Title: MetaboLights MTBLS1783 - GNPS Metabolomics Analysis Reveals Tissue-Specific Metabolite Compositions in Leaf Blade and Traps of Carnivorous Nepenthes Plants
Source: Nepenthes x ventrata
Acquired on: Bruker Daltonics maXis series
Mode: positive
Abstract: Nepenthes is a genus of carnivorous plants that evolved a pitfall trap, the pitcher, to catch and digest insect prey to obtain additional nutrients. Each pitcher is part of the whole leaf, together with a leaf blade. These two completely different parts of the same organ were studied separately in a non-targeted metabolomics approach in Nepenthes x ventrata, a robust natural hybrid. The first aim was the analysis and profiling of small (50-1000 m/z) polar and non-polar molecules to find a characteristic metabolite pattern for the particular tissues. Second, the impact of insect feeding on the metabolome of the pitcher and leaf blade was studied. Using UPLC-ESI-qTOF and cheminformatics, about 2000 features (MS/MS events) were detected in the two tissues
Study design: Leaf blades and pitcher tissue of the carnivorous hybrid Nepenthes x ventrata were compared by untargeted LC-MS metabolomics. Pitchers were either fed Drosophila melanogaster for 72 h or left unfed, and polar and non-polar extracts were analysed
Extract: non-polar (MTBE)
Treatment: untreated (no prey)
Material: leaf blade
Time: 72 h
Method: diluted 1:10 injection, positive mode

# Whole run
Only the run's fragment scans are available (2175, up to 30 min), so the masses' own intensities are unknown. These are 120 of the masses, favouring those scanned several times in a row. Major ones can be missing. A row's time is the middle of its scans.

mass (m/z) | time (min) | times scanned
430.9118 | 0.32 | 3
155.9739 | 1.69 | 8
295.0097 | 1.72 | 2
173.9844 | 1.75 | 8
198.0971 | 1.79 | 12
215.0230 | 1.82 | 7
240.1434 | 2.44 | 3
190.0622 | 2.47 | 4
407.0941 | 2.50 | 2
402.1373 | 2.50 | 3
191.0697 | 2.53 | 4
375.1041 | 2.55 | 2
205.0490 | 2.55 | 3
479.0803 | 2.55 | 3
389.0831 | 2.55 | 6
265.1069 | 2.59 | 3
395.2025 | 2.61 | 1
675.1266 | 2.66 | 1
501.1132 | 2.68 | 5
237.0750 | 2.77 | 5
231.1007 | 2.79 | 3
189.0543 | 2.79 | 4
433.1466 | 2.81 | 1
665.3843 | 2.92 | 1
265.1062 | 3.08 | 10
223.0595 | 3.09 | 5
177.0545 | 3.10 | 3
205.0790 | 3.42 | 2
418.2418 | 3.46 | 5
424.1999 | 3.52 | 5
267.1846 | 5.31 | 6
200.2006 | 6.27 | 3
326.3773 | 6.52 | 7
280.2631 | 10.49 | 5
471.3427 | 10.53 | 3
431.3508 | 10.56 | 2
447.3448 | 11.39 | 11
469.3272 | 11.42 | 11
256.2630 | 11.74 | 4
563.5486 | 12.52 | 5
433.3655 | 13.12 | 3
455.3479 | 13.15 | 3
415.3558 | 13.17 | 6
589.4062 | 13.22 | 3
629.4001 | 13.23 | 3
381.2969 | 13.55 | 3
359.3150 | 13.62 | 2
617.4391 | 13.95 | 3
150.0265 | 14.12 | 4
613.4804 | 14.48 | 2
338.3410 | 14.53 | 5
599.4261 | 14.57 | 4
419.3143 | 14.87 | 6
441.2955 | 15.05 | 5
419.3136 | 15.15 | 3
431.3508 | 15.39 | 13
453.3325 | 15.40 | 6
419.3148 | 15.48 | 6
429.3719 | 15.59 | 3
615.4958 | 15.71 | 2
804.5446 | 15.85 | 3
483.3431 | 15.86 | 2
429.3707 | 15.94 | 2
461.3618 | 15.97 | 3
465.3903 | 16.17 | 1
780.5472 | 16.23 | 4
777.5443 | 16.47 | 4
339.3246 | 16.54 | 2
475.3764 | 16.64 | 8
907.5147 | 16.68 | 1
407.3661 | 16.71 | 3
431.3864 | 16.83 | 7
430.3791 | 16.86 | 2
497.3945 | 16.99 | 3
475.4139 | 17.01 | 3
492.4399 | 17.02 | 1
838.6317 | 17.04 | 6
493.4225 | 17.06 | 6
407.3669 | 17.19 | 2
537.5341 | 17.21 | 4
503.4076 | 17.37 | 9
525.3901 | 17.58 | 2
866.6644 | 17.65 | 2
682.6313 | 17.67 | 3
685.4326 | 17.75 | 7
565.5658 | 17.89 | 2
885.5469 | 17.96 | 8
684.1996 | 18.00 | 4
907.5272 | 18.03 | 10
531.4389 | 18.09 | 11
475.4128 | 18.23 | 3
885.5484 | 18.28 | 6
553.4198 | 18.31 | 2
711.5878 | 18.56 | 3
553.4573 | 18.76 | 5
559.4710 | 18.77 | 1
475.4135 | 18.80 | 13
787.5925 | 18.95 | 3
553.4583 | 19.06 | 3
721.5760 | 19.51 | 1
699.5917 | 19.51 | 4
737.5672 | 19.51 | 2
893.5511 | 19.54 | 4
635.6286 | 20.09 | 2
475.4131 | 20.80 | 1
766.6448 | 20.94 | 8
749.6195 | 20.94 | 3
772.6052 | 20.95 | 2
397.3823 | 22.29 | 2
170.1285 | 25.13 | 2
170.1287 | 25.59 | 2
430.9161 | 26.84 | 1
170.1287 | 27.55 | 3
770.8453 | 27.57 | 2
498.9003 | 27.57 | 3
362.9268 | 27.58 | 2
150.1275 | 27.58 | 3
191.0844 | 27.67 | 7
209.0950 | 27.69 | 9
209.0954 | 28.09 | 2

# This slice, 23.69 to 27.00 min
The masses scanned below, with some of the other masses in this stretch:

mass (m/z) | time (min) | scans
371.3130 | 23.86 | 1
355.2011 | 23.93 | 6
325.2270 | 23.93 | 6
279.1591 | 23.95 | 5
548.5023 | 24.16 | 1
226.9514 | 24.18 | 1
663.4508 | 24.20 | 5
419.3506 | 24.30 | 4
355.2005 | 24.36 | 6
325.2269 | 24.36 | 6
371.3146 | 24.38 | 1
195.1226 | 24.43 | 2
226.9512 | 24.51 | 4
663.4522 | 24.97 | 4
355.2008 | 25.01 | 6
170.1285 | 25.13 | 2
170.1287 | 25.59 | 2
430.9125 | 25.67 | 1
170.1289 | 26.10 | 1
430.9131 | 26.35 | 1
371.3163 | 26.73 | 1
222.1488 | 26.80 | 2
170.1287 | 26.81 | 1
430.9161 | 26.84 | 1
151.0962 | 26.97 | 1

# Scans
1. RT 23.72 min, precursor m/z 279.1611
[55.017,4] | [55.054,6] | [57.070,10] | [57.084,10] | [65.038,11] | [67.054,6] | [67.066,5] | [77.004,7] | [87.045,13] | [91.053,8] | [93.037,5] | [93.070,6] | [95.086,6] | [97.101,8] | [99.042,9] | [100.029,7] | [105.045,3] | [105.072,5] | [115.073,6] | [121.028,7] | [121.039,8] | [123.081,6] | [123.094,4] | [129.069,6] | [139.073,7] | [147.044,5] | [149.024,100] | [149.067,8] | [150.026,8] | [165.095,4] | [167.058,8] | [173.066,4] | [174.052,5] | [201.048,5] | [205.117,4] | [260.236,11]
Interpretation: Fragments with one fitting formula: 123.081 C8H11O+, 97.101 C7H13+, 95.086 C7H11+, 93.070 C7H9+, 91.053 C7H7+, 87.045 C4H7O2+, 67.054 C5H7+, 65.038 C5H5+, 57.070 C4H9+, 55.054 C4H7+. Formula candidates: C13H27O4S+, score 0.12. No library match.

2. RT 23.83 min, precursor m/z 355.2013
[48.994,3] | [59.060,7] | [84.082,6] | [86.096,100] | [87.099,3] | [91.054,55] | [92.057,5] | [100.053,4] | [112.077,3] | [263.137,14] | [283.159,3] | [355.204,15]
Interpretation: Fragments with one fitting formula: 91.054 C7H7+, 86.096 C5H12N+, 59.060 C2H7N2+. No formula scored well. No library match.

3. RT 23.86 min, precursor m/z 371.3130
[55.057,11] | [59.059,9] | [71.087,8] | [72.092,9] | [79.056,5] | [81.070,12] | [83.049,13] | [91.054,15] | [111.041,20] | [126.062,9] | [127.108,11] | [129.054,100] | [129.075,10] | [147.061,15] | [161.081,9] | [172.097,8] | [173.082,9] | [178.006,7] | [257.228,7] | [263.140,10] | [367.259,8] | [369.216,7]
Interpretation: Composition C22H43O4+; not identified further. This scan alone may not settle the call.
Peak formulas, by exact mass: m/z 81.070 C6H9+; m/z 83.049 C5H7O+; m/z 91.054 C7H7+; m/z 129.054 C6H9O3+; m/z 161.081 C7H13O4+

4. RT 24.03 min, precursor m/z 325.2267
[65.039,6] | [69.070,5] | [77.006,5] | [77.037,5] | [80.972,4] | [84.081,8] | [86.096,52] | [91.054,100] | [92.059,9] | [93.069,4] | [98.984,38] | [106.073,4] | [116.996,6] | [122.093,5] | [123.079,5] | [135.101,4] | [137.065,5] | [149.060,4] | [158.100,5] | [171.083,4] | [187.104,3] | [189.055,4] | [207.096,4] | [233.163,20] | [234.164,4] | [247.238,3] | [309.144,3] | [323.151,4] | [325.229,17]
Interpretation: Likely Denatonium, CC[N+](CC)(CC(=O)Nc1c(C)cccc1C)Cc1ccccc1 (C21H29N2O, [M]+). Class: Carboxylic acids and derivatives.
Ranked candidates for C21H29N2O [M]+: Denatonium, CC[N+](CC)(CC(=O)Nc1c(C)cccc1C)Cc1ccccc1 (0.86); something else (0.14)
Peak formulas, by exact mass: m/z 65.039 C5H5+; m/z 69.070 C5H9+; m/z 84.081 C5H10N+; m/z 86.096 C5H12N+; m/z 91.054 C7H7+ benzyl/tropylium; m/z 233.163 C14H21N2O+; m/z 325.229 C21H29N2O+ (precursor)

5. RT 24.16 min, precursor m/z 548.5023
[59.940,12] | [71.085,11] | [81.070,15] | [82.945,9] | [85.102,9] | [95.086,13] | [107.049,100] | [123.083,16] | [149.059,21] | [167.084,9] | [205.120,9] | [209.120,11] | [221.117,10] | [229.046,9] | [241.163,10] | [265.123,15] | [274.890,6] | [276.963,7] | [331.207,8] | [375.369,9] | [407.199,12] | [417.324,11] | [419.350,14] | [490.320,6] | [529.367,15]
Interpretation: Best ion formula, uncertain: C35H66NO3+.
Ranked candidates for C35H62O3 [M+NH4]+: 3-(4-hydroxyphenyl)propyl hexacosanoate, CCCCCCCCCCCCCCCCCCCCCCCCCC(=O)OCCCc1ccc(O)cc1 (0.14); Irganox 1076, CCCCCCCCCCCCCCCCCCOC(=O)CCc1cc(C(C)(C)C)c(O)c(C(C)(C)C)c1 (0.12); hexacosyl 3-(4-hydroxyphenyl)propanoate, CCCCCCCCCCCCCCCCCCCCCCCCCCOC(=O)CCc1ccc(O)cc1 (0.10); 2-(4-nonylphenoxy)ethyl octadecanoate, CCCCCCCCCCCCCCCCCC(=O)OCCOc1ccc(CCCCCCCCC)cc1 (0.07); something else (0.57)
Peak formulas, by exact mass: m/z 71.085 C5H11+; m/z 81.070 C6H9+; m/z 95.086 C7H11+; m/z 107.049 C7H7O+; m/z 149.059 C9H9O2+; m/z 167.084 C13H11+; m/z 221.117 C13H17O3+; m/z 419.350 C27H47O3+

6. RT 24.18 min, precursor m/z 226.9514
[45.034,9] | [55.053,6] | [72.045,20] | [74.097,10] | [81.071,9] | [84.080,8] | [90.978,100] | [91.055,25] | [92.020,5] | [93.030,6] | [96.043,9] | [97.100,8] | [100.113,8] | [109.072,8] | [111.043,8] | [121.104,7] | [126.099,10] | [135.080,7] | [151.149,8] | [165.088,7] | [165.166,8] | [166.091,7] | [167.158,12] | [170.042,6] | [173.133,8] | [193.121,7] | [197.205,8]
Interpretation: No formula scored well. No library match.

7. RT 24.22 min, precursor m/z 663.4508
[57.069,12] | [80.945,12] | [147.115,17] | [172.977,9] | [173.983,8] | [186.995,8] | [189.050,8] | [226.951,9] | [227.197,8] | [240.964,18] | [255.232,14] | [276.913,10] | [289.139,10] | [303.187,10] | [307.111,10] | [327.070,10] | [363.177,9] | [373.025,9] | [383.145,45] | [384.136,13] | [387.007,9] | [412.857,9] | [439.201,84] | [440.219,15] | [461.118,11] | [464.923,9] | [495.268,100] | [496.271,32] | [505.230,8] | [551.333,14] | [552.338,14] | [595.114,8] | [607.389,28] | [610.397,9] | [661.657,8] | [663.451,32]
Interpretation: C42H64O4P+; most likely C42H63O4P as [M+H]+. No structure assigned. Class: Organic phosphoric acids and derivatives.
Ranked candidates for C42H63O4P [M+H]+: Tris(2,4-di-tert-butylphenyl)phosphate, CC(C)(C)c1ccc(OP(=O)(Oc2ccc(C(C)(C)C)cc2C(C)(C)C)Oc2ccc(C(C)(C)C)cc2C(C)(C)C)c(C(C)(C)C)c1 (0.21); tris(2,6-ditert-butylphenyl) phosphate, CC(C)(C)c1cccc(C(C)(C)C)c1OP(=O)(Oc1c(C(C)(C)C)cccc1C(C)(C)C)Oc1c(C(C)(C)C)cccc1C(C)(C)C (0.06); tris(2,5-ditert-butylphenyl) phosphate, CC(C)(C)c1ccc(C(C)(C)C)c(OP(=O)(Oc2cc(C(C)(C)C)ccc2C(C)(C)C)Oc2cc(C(C)(C)C)ccc2C(C)(C)C)c1 (0.04); tris(2,3-ditert-butylphenyl) phosphate, CC(C)(C)c1cccc(OP(=O)(Oc2cccc(C(C)(C)C)c2C(C)(C)C)Oc2cccc(C(C)(C)C)c2C(C)(C)C)c1C(C)(C)C (0.04); something else (0.65)
Peak formulas, by exact mass: m/z 57.069 C4H9+; m/z 307.111 C23H15O+; m/z 439.201 C26H32O4P+; m/z 495.268 C30H40O4P+; m/z 552.338 C34H49O4P+•; m/z 607.389 C38H56O4P+; m/z 663.451 C42H64O4P+ (precursor)

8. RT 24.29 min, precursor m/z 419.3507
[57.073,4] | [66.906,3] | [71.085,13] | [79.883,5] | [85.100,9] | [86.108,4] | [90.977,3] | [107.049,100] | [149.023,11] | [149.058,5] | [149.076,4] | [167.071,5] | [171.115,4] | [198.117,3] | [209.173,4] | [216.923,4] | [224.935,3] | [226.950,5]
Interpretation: C27H47O3+; most likely C27H46O3 as [M+H]+. No structure assigned. This scan alone may not settle the call.
Ranked candidates for C27H46O3 [M+H]+: octadecyl 3-(4-hydroxyphenyl)propanoate, CCCCCCCCCCCCCCCCCCOC(=O)CCc1ccc(O)cc1 (0.39); something else (0.61)
Peak formulas, by exact mass: m/z 71.085 C5H11+; m/z 107.049 C7H7O+

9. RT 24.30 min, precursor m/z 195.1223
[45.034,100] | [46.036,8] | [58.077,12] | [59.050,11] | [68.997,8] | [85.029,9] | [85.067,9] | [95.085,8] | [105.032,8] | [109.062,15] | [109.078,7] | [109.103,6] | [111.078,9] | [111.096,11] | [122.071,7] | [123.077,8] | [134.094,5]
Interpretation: Best ion formula, uncertain: C8H19O5+.
Ranked candidates for C8H18O5 [M+H]+: octane-1,2,3,4,8-pentol, OCCCCC(O)C(O)C(O)CO (0.11); something else (0.89)
Peak formulas, by exact mass: m/z 45.034 C2H5O+; m/z 59.050 C3H7O+; m/z 68.997 C3HO2+; m/z 85.029 C4H5O2+; m/z 95.085 C7H11+

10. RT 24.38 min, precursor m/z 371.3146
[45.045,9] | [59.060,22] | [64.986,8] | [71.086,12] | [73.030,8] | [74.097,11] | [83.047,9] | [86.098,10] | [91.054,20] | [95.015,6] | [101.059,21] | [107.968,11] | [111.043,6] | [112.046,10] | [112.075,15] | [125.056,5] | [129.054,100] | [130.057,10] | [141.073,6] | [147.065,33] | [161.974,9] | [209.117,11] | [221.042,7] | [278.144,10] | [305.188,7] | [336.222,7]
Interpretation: Fragments with one fitting formula: 91.054 C7H7+, 74.097 C4H12N+, 71.086 C5H11+, 59.060 C2H7N2+. No formula scored well. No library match.

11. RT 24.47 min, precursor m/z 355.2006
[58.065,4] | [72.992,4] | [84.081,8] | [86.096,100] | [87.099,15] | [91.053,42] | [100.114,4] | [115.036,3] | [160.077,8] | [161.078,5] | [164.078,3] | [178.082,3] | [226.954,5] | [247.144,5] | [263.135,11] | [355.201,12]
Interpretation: Fragments with one fitting formula: 91.053 C7H7+, 86.096 C5H12N+, 84.081 C5H10N+. No formula scored well. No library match.

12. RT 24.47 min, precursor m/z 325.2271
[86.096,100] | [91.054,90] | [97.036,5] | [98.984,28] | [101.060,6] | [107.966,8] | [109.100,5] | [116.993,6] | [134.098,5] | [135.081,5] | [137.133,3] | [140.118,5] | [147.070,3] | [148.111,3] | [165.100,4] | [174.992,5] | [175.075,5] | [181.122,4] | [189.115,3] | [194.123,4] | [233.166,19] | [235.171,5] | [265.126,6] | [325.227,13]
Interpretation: Likely Denatonium, CC[N+](CC)(CC(=O)Nc1c(C)cccc1C)Cc1ccccc1 (C21H29N2O, [M]+). Class: Carboxylic acids and derivatives. This scan alone may not settle the call.
Ranked candidates for C21H29N2O [M]+: Denatonium, CC[N+](CC)(CC(=O)Nc1c(C)cccc1C)Cc1ccccc1 (0.77); something else (0.23)
Peak formulas, by exact mass: m/z 86.096 C5H12N+; m/z 91.054 C7H7+ benzyl/tropylium; m/z 109.100 C8H13+; m/z 135.081 C9H11O+; m/z 325.227 C21H29N2O+ (precursor)

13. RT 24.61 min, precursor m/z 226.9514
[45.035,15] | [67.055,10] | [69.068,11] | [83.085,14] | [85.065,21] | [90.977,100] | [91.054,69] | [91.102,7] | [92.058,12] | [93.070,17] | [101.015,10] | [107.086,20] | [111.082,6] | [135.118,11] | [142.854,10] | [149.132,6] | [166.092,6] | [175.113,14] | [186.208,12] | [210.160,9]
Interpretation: No formula scored well. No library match.

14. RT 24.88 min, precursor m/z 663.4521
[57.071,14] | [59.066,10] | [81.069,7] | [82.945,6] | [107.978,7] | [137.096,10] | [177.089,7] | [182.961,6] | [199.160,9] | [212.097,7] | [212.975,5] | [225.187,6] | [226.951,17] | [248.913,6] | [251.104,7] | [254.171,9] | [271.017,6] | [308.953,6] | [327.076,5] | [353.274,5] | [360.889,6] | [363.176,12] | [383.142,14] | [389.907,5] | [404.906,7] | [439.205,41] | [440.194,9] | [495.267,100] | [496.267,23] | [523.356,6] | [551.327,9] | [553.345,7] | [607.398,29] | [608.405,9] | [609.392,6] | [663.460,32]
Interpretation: [M+H]+ of C42H63O4P; a weak lead is Tris(2,4-di-tert-butylphenyl)phosphate, CC(C)(C)c1ccc(OP(=O)(Oc2ccc(C(C)(C)C)cc2C(C)(C)C)Oc2ccc(C(C)(C)C)cc2C(C)(C)C)c(C(C)(C)C)c1 or something close to it. Class: Organic phosphoric acids and derivatives.
Ranked candidates for C42H63O4P [M+H]+: Tris(2,4-di-tert-butylphenyl)phosphate, CC(C)(C)c1ccc(OP(=O)(Oc2ccc(C(C)(C)C)cc2C(C)(C)C)Oc2ccc(C(C)(C)C)cc2C(C)(C)C)c(C(C)(C)C)c1 (0.14); tris(2,3-ditert-butylphenyl) phosphate, CC(C)(C)c1cccc(OP(=O)(Oc2cccc(C(C)(C)C)c2C(C)(C)C)Oc2cccc(C(C)(C)C)c2C(C)(C)C)c1C(C)(C)C (0.08); CC(C)(C)c1cc(OP(=O)(Oc2ccc(C(C)(C)C)cc2C(C)(C)C)Oc2ccc(C(C)(C)C)cc2C(C)(C)C)cc(C(C)(C)C)c1 (0.04); tris(2,6-ditert-butylphenyl) phosphate, CC(C)(C)c1cccc(C(C)(C)C)c1OP(=O)(Oc1c(C(C)(C)C)cccc1C(C)(C)C)Oc1c(C(C)(C)C)cccc1C(C)(C)C (0.04); something else (0.70)
Peak formulas, by exact mass: m/z 81.069 C6H9+; m/z 137.096 C9H13O+; m/z 327.076 C18H16O4P+; m/z 363.176 C27H23O+; m/z 383.142 C22H24O4P+; m/z 439.205 C26H32O4P+; m/z 495.267 C30H40O4P+; m/z 551.327 C34H48O4P+; m/z 553.345 C34H50O4P+; m/z 663.460 C42H64O4P+ (precursor)

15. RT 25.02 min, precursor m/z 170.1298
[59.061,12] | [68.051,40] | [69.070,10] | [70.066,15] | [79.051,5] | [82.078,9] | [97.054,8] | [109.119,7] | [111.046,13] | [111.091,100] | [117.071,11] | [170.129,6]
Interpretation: Fragments with one fitting formula: 111.091 C6H11N2+, 70.066 C4H8N+, 69.070 C5H9+, 59.061 C2H7N2+. No formula scored well. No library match.

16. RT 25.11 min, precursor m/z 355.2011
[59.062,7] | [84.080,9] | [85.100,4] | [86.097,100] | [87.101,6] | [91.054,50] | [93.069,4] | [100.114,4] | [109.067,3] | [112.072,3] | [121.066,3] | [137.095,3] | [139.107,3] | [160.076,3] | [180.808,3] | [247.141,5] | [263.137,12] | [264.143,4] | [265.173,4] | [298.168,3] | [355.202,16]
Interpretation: Fragments with one fitting formula: 91.054 C7H7+, 86.097 C5H12N+, 84.080 C5H10N+. No formula scored well. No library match.

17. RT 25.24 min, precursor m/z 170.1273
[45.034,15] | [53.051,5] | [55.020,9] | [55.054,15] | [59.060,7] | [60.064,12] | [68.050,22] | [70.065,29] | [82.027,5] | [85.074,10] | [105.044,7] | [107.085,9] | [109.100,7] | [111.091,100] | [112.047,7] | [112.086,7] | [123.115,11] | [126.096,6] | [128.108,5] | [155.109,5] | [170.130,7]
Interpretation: C8H16N3O+; most likely C8H15N3O as [M+H]+. No structure assigned. This scan alone may not settle the call.
Peak formulas, by exact mass: m/z 45.034 C2H5O+; m/z 55.054 C4H7+; m/z 59.060 C2H7N2+; m/z 68.050 C4H6N+; m/z 70.065 C4H8N+; m/z 111.091 C6H11N2+; m/z 128.108 C7H14NO+; m/z 170.130 C8H16N3O+ (precursor)

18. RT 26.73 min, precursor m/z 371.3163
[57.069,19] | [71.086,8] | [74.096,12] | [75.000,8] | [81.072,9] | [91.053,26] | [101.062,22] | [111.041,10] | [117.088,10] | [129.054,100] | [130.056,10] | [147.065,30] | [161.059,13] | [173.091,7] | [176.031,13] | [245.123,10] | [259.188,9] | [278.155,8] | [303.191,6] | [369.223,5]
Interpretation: Best ion formula, uncertain: C22H43O4+.
Peak formulas, by exact mass: m/z 57.069 C4H9+; m/z 71.086 C5H11+; m/z 91.053 C7H7+; m/z 129.054 C6H9O3+; m/z 147.065 C6H11O4+

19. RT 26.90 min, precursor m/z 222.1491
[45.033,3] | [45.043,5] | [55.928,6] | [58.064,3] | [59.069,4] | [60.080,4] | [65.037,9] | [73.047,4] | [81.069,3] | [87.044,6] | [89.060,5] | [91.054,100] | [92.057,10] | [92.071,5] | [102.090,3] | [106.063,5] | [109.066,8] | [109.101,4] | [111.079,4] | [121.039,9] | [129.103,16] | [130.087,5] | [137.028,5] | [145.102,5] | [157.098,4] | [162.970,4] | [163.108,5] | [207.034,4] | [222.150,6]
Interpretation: Best ion formula, uncertain: C13H20NO2+.
Peak formulas, by exact mass: m/z 60.080 C3H10N+; m/z 87.044 C4H7O2+; m/z 91.054 C7H7+; m/z 92.071 C3H10NO2+; m/z 109.101 C8H13+; m/z 130.087 C6H12NO2+; m/z 222.150 C13H20NO2+ (precursor)

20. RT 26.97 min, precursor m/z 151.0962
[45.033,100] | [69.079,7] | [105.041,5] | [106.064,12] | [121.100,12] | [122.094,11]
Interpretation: C6H15O4+; most likely C6H14O4 as [M+H]+. No structure assigned.
Ranked candidates for C6H14O4 [M+H]+: Triethylene glycol, OCCOCCOCCO (0.44); 4-methoxypentane-1,2,3-triol, COC(C)C(O)C(O)CO (0.16); 4-methylpentane-1,2,3,4-tetrol, CC(C)(O)C(O)C(O)CO (0.05); something else (0.35)
Peak formulas, by exact mass: m/z 45.033 C2H5O+

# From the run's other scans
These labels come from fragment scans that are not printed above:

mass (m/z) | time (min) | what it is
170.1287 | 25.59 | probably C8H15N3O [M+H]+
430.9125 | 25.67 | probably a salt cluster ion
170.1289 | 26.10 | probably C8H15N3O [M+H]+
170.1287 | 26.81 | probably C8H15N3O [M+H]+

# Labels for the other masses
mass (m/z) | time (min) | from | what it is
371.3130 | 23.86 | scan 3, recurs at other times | probably C22H43O4+ (perhaps background, or a peak's tail)
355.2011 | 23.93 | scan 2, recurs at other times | unlabelled (perhaps background, or a peak's tail)
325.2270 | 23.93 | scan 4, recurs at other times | likely Denatonium, C21H29N2O [M]+, usually a lab contaminant (perhaps background, or a peak's tail)
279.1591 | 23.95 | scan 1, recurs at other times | unlabelled (perhaps background, or a peak's tail)
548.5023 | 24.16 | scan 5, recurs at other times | tentatively C35H66NO3+ (perhaps background, or a peak's tail)
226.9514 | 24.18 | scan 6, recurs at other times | unlabelled (perhaps background, or a peak's tail)
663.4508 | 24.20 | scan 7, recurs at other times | probably C42H63O4P [M+H]+ (perhaps background, or a peak's tail)
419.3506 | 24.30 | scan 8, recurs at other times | probably C27H46O3 [M+H]+ (perhaps background, or a peak's tail)
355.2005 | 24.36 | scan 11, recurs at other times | unlabelled (perhaps background, or a peak's tail)
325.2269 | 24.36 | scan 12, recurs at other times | likely Denatonium, C21H29N2O [M]+, usually a lab contaminant (perhaps background, or a peak's tail)
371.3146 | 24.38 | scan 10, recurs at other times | unlabelled (perhaps background, or a peak's tail)
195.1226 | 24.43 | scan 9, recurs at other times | tentatively C8H19O5+ (perhaps background, or a peak's tail)
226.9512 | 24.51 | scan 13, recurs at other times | unlabelled (perhaps background, or a peak's tail)
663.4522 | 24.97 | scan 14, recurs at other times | tentatively Tris(2,4-di-tert-butylphenyl)phosphate or an isomer, C42H63O4P [M+H]+, usually a lab contaminant (perhaps background, or a peak's tail)
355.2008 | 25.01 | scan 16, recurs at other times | unlabelled (perhaps background, or a peak's tail)
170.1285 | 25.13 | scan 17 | probably C8H15N3O [M+H]+
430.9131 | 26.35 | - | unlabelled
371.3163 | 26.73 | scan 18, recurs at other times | tentatively C22H43O4+ (perhaps background, or a peak's tail)
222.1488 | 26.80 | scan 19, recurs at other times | tentatively C13H20NO2+ (perhaps background, or a peak's tail)
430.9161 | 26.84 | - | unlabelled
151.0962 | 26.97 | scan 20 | probably C6H14O4 [M+H]+